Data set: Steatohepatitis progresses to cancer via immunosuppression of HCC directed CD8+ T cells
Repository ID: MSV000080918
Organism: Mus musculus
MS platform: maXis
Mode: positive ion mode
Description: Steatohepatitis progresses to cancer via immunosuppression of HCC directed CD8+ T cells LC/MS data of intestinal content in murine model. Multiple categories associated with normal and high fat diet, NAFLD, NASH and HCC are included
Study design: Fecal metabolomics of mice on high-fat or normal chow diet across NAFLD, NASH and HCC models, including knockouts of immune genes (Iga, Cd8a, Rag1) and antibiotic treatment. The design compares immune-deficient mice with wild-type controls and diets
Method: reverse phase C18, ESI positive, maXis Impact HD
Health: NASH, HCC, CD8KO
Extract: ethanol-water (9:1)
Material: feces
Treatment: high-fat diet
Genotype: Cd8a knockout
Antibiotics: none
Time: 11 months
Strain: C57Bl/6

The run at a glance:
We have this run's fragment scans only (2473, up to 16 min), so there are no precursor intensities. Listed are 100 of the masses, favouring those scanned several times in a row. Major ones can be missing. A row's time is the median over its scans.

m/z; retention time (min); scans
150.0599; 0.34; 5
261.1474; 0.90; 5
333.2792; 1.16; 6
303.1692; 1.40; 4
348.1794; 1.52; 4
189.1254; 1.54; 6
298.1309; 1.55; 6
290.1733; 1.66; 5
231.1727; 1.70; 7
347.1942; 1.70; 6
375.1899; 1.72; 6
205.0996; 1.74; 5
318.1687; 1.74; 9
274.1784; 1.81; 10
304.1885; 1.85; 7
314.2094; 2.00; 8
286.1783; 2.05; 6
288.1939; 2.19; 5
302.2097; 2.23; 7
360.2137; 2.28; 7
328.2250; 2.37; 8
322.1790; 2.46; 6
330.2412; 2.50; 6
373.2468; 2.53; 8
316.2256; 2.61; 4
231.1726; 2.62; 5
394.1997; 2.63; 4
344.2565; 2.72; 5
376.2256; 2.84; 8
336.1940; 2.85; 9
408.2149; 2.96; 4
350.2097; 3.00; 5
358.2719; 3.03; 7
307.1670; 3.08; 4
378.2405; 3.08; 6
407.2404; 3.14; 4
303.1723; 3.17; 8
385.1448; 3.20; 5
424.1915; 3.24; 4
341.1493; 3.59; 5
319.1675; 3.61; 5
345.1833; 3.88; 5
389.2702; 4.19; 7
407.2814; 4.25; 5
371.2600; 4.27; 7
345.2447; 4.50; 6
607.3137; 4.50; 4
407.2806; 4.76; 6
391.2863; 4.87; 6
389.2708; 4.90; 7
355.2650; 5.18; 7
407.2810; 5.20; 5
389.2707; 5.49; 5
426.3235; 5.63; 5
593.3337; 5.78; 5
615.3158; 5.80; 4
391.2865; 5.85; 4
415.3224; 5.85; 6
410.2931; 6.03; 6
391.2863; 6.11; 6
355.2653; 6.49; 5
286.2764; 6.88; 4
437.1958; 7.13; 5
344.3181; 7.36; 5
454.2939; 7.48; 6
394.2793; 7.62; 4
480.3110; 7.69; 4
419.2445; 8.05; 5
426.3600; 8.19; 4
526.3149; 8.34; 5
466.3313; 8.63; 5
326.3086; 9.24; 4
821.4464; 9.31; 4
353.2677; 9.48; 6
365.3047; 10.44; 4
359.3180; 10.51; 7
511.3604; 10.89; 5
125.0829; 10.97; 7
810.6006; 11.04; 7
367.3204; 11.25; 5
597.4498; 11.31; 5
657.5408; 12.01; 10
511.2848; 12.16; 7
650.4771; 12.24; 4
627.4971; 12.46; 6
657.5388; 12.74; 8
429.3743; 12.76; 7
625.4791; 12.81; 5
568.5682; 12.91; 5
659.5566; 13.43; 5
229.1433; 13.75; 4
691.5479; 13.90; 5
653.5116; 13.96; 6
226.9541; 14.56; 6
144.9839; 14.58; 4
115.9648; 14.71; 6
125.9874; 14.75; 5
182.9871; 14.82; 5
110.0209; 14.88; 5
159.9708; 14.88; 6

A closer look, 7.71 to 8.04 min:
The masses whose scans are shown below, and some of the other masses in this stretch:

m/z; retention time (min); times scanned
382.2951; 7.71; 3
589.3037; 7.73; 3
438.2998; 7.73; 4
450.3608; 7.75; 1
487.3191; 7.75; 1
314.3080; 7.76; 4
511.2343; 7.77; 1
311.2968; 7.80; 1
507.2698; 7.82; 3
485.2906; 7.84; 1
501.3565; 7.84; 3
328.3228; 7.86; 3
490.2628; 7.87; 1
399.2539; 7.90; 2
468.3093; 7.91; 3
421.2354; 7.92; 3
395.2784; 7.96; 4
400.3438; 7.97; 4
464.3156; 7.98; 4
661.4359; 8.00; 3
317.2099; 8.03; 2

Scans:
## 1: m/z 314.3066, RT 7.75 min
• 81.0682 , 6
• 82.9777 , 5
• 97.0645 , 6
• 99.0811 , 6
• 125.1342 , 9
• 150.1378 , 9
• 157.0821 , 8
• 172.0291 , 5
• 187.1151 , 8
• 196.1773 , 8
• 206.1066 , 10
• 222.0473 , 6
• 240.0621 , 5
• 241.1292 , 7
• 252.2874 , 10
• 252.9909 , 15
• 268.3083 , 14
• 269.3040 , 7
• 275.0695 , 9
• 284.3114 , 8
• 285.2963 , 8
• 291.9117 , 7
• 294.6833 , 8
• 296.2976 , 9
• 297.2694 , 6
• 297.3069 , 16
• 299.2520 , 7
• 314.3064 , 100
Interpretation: Composition C19H40NO2+; not identified further. A better scan would help confirm this.

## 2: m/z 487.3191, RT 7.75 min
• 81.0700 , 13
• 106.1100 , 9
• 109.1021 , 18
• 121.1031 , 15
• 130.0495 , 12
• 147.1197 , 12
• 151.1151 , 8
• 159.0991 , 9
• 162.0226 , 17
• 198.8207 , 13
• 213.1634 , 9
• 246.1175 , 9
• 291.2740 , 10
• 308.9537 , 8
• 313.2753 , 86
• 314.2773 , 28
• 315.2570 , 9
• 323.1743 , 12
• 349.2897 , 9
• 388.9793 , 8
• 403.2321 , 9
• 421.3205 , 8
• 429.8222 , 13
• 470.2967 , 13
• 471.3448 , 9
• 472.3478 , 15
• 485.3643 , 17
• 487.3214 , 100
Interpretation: Best ion formula, uncertain: C24H49NaO6P+. This ion alone may not settle the call.

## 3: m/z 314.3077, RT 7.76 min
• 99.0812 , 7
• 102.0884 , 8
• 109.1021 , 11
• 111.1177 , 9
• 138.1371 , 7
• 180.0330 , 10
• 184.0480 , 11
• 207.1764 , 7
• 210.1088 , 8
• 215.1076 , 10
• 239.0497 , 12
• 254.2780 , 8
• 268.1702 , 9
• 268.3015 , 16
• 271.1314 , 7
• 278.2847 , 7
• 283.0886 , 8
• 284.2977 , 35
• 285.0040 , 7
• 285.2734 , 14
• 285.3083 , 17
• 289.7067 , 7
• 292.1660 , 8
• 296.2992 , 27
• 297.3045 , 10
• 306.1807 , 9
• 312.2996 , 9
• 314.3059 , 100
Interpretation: Best ion formula, uncertain: C19H40NO2+.

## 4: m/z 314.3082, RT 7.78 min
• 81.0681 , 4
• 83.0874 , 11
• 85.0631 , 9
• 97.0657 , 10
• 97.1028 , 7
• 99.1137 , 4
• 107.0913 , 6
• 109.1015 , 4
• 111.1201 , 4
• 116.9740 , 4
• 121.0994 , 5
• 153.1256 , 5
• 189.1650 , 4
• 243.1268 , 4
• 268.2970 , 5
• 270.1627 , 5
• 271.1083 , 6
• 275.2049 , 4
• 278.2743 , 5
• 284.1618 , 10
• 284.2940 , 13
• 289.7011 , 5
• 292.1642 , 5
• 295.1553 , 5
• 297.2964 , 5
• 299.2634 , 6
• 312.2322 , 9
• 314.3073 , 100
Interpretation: Best ion formula, uncertain: C19H40NO2+. A better scan would help confirm this.

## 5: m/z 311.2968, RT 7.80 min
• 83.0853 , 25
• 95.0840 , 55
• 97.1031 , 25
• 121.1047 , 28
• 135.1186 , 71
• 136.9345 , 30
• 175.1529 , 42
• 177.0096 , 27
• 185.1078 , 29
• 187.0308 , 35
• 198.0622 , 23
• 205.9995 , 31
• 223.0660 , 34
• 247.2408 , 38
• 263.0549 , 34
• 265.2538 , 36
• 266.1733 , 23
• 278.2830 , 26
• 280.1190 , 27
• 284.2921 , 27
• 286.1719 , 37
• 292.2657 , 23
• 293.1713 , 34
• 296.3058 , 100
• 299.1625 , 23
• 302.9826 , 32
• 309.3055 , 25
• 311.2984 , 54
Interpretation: Losses from the precursor: C2H6O to 265.2538. Low-mass fragments fit 83.0853 C6H11+. No formula scored well. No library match.

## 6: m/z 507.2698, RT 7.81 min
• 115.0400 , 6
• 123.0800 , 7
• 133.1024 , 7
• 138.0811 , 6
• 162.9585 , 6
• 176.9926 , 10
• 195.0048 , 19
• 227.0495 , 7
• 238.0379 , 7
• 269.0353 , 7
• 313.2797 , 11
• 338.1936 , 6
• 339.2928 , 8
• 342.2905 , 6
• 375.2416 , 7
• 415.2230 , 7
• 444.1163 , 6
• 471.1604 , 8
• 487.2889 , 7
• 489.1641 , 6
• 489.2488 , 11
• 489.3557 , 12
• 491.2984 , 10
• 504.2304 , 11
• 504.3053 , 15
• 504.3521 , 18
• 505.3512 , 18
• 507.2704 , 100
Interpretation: Best ion formula, uncertain: C22H45NaO9P+. A better scan would help confirm this.

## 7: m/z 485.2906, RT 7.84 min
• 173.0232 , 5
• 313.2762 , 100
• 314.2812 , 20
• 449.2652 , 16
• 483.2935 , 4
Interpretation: C22H45O9P, [M+H]+: LPG 16:0 or an isomer (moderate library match). Class: lysophosphatidylglycerol.
Peak formulas, by exact mass: 449.2652 C22H42O7P+; 313.2762 C19H37O3+

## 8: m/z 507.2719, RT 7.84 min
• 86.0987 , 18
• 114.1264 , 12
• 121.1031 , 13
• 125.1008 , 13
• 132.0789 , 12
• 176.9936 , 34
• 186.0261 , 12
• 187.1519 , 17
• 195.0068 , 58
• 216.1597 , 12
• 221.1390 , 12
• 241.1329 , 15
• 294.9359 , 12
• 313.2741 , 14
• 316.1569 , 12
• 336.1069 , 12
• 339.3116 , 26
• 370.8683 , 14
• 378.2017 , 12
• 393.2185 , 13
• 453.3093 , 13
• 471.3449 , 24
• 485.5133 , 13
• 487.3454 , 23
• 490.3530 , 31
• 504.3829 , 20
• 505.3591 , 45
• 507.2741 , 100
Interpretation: Appears at about the same time as scan 7, and the two masses fit one molecule, C22H45O9P, as [M+H]+ there and [M+Na]+ here. The ion is then C22H45NaO9P+.

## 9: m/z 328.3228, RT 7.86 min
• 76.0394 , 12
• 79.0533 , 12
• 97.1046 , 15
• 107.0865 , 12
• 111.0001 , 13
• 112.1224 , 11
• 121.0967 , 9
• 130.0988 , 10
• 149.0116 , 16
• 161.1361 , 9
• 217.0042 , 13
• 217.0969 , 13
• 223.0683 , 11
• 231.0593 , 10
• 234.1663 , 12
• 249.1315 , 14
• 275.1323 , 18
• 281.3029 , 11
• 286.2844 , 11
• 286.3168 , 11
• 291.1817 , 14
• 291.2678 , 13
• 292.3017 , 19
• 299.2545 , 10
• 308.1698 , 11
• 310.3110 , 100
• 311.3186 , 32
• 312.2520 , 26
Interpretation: Best ion formula, uncertain: C20H42NO2+. Much of the strong signal is not assigned to this ion.

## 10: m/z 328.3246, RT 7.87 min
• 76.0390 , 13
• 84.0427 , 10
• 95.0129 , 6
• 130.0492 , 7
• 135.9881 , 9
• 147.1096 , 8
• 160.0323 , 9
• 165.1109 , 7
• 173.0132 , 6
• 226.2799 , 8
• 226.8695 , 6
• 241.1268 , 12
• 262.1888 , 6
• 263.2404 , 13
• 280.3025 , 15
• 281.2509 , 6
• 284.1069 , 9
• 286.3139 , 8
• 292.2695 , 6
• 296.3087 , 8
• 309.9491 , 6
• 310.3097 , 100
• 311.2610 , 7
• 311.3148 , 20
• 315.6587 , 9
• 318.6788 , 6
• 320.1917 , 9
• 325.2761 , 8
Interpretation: C20H42NO2+; most likely C20H41NO2 as [M+H]+. No structure assigned. A better scan would help confirm this.
Peak formulas, by exact mass: 310.3097 C20H40NO+; 280.3025 C19H38N+; 84.0427 C4H6NO+; 76.0390 C2H6NO2+

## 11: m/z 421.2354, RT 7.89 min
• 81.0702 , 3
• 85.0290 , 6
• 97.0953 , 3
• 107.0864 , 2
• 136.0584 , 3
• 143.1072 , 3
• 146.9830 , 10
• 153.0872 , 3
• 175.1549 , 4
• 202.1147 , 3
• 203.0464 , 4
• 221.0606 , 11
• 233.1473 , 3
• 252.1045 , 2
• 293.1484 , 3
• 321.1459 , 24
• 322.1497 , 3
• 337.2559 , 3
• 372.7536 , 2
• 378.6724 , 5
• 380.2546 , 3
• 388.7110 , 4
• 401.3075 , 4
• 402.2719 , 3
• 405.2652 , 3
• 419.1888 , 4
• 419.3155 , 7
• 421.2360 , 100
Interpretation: Tentatively Tri(butoxyethyl)phosphate, CCCCOCCOP(=O)(OCCOCCCC)OCCOCCCC (C18H39O7P, [M+Na]+).

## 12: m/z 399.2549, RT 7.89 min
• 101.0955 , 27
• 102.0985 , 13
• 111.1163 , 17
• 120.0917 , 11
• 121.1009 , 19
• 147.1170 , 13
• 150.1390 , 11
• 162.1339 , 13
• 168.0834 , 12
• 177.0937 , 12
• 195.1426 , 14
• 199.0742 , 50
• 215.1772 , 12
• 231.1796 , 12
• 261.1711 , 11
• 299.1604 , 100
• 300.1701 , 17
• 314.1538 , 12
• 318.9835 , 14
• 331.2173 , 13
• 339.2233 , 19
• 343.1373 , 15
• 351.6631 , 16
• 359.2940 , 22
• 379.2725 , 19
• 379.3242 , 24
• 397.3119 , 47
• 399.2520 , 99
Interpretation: Elutes with scan 11, and together they fit one molecule, C18H39O7P, as [M+Na]+ there and [M+H]+ here. So this ion is probably C18H40O7P+.

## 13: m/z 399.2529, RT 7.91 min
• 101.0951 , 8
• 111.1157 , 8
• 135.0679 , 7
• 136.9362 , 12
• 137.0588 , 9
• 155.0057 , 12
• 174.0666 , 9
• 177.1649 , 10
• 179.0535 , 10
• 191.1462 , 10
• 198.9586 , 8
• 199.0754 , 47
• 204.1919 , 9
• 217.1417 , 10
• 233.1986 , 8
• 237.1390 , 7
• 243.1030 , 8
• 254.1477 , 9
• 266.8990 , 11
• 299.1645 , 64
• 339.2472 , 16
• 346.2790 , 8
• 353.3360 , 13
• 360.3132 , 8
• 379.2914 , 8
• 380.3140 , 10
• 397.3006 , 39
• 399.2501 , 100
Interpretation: Appears at about the same time as scan 11, and together they fit one molecule, C18H39O7P, as [M+Na]+ there and [M+H]+ here. Tentatively Tri(butoxyethyl)phosphate, CCCCOCCOP(=O)(OCCOCCCC)OCCOCCCC (C18H39O7P, [M+H]+).

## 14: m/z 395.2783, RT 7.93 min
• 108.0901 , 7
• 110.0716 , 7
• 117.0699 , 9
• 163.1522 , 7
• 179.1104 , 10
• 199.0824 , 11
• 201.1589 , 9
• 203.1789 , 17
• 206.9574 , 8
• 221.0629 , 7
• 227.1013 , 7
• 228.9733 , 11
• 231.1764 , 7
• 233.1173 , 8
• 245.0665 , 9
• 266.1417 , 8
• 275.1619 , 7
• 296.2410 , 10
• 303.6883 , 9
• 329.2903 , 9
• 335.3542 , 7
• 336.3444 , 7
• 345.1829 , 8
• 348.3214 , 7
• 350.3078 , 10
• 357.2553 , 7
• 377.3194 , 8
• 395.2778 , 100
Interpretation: Best ion formula, uncertain: C23H39O5+.

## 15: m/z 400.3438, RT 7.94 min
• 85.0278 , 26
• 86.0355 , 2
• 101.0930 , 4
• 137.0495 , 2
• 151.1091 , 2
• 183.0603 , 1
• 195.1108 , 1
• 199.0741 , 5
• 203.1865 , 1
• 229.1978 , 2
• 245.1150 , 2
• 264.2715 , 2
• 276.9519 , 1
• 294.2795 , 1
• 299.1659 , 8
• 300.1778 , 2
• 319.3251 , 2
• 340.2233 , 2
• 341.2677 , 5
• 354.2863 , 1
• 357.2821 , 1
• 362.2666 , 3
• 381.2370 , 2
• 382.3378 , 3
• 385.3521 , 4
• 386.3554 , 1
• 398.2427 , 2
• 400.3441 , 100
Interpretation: Best ion formula, uncertain: C23H46NO4+. Likely class: Fatty Acyls.
Peak formulas, by exact mass: 400.3441 C23H46NO4+ (precursor); 341.2677 C20H37O4+; 294.2795 C19H36NO+; 85.0278 C4H5O2+

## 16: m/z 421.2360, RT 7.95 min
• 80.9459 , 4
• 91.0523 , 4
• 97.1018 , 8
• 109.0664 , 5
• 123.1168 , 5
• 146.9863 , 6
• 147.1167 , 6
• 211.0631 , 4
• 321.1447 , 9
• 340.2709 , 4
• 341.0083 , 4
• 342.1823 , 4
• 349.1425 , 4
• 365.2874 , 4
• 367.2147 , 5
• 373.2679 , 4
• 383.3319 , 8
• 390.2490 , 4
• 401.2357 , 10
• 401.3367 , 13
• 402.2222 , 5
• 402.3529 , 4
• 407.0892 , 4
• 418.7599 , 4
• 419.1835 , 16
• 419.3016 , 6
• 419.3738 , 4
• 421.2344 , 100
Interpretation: Best ion formula, uncertain: C18H39NaO7P+. A better scan would help confirm this.

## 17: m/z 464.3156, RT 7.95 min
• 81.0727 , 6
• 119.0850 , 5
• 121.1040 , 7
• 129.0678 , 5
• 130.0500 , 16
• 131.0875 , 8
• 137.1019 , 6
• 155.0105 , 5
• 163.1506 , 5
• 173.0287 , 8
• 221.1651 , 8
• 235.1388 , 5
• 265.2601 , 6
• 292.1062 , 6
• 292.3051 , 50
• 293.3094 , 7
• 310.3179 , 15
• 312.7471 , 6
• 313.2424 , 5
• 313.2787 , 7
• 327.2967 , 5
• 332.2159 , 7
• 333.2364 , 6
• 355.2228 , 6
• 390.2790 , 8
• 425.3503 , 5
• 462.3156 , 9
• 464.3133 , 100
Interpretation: Composition C23H47NO6P+; not identified further. A better scan would help confirm this.

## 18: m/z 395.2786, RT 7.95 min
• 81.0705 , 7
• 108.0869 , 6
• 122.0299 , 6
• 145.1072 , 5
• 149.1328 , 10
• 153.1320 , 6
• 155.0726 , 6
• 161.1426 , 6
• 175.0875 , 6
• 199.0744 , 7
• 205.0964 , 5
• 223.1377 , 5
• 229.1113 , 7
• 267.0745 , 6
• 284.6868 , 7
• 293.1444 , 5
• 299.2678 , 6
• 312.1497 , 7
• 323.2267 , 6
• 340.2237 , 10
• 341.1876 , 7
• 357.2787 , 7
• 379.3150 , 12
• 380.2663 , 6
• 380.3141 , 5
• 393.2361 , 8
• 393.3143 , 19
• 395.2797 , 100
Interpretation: Low-mass fragments fit 149.1328 C11H17+, 81.0705 C6H9+. No formula scored well. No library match.

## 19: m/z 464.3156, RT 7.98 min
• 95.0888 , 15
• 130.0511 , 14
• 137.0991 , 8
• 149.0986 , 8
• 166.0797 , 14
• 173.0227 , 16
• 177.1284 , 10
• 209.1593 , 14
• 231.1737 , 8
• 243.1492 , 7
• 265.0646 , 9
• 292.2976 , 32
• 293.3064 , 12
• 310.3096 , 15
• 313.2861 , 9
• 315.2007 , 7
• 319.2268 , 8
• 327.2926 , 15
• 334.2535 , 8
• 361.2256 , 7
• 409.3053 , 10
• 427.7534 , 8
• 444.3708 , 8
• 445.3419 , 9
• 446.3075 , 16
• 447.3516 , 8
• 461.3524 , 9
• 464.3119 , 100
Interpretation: A weak lead: LPE O-18:2, C23H46NO6P, [M+H]+. A better scan would help confirm this.
Peak formulas, by exact mass: 464.3119 C23H47NO6P+ (precursor); 446.3075 C23H45NO5P+; 409.3053 C21H46O5P+; 334.2535 C17H37NO3P+; 327.2926 C20H39O3+; 319.2268 C20H31O3+; 310.3096 C20H40NO+; 292.2976 C20H38N+; 231.1737 C16H23O+; 177.1284 C12H17O+; 130.0511 C5H8NO3+

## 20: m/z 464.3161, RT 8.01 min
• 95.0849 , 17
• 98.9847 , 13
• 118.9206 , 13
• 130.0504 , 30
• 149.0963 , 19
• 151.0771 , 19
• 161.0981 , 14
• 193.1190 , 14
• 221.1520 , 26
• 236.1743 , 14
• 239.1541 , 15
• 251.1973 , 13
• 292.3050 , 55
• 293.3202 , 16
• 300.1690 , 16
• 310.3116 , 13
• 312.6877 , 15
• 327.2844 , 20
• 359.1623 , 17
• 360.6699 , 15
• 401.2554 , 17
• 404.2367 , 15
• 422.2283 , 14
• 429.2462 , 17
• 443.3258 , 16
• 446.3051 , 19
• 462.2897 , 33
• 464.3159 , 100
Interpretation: Best ion formula, uncertain: C23H47NO6P+. A better scan would help confirm this.

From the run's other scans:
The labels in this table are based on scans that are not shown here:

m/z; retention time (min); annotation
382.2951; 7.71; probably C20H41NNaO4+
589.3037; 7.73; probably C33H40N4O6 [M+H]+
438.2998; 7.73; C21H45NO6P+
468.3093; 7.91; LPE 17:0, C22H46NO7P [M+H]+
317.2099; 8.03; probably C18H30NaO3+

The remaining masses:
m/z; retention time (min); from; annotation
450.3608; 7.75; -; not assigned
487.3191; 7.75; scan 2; tentatively C24H49NaO6P+
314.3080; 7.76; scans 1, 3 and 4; probably C19H40NO2+
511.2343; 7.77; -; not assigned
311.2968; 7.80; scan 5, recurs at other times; not assigned (perhaps background, or a peak's tail)
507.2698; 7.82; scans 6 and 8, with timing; probably [M+Na]+ of the molecule that gives 485.2906 (tentatively LPG 16:0 or an isomer)
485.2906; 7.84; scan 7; tentatively LPG 16:0 or an isomer, C22H45O9P [M+H]+
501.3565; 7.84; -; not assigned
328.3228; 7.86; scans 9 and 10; probably C20H41NO2 [M+H]+
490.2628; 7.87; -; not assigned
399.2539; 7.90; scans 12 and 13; tentatively Tri(butoxyethyl)phosphate, C18H39O7P [M+H]+, usually a lab contaminant
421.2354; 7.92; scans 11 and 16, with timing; probably [M+Na]+ of the molecule that gives 399.2539 (tentatively Tri(butoxyethyl)phosphate), usually a lab contaminant
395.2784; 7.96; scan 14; tentatively C23H39O5+
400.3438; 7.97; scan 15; tentatively C23H46NO4+
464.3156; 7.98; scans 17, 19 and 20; tentatively LPE O-18:2, C23H46NO6P [M+H]+
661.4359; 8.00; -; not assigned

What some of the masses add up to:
- At 7.84 min, 2 masses probably come from one molecule, tentatively LPG 16:0 or an isomer (C22H45O9P): 485.2906 [M+H]+ and 507.2698 [M+Na]+.
- At 7.90 min, 2 masses probably come from one molecule, tentatively Tri(butoxyethyl)phosphate (C18H39O7P), usually a lab contaminant: 399.2539 [M+H]+ and 421.2354 [M+Na]+.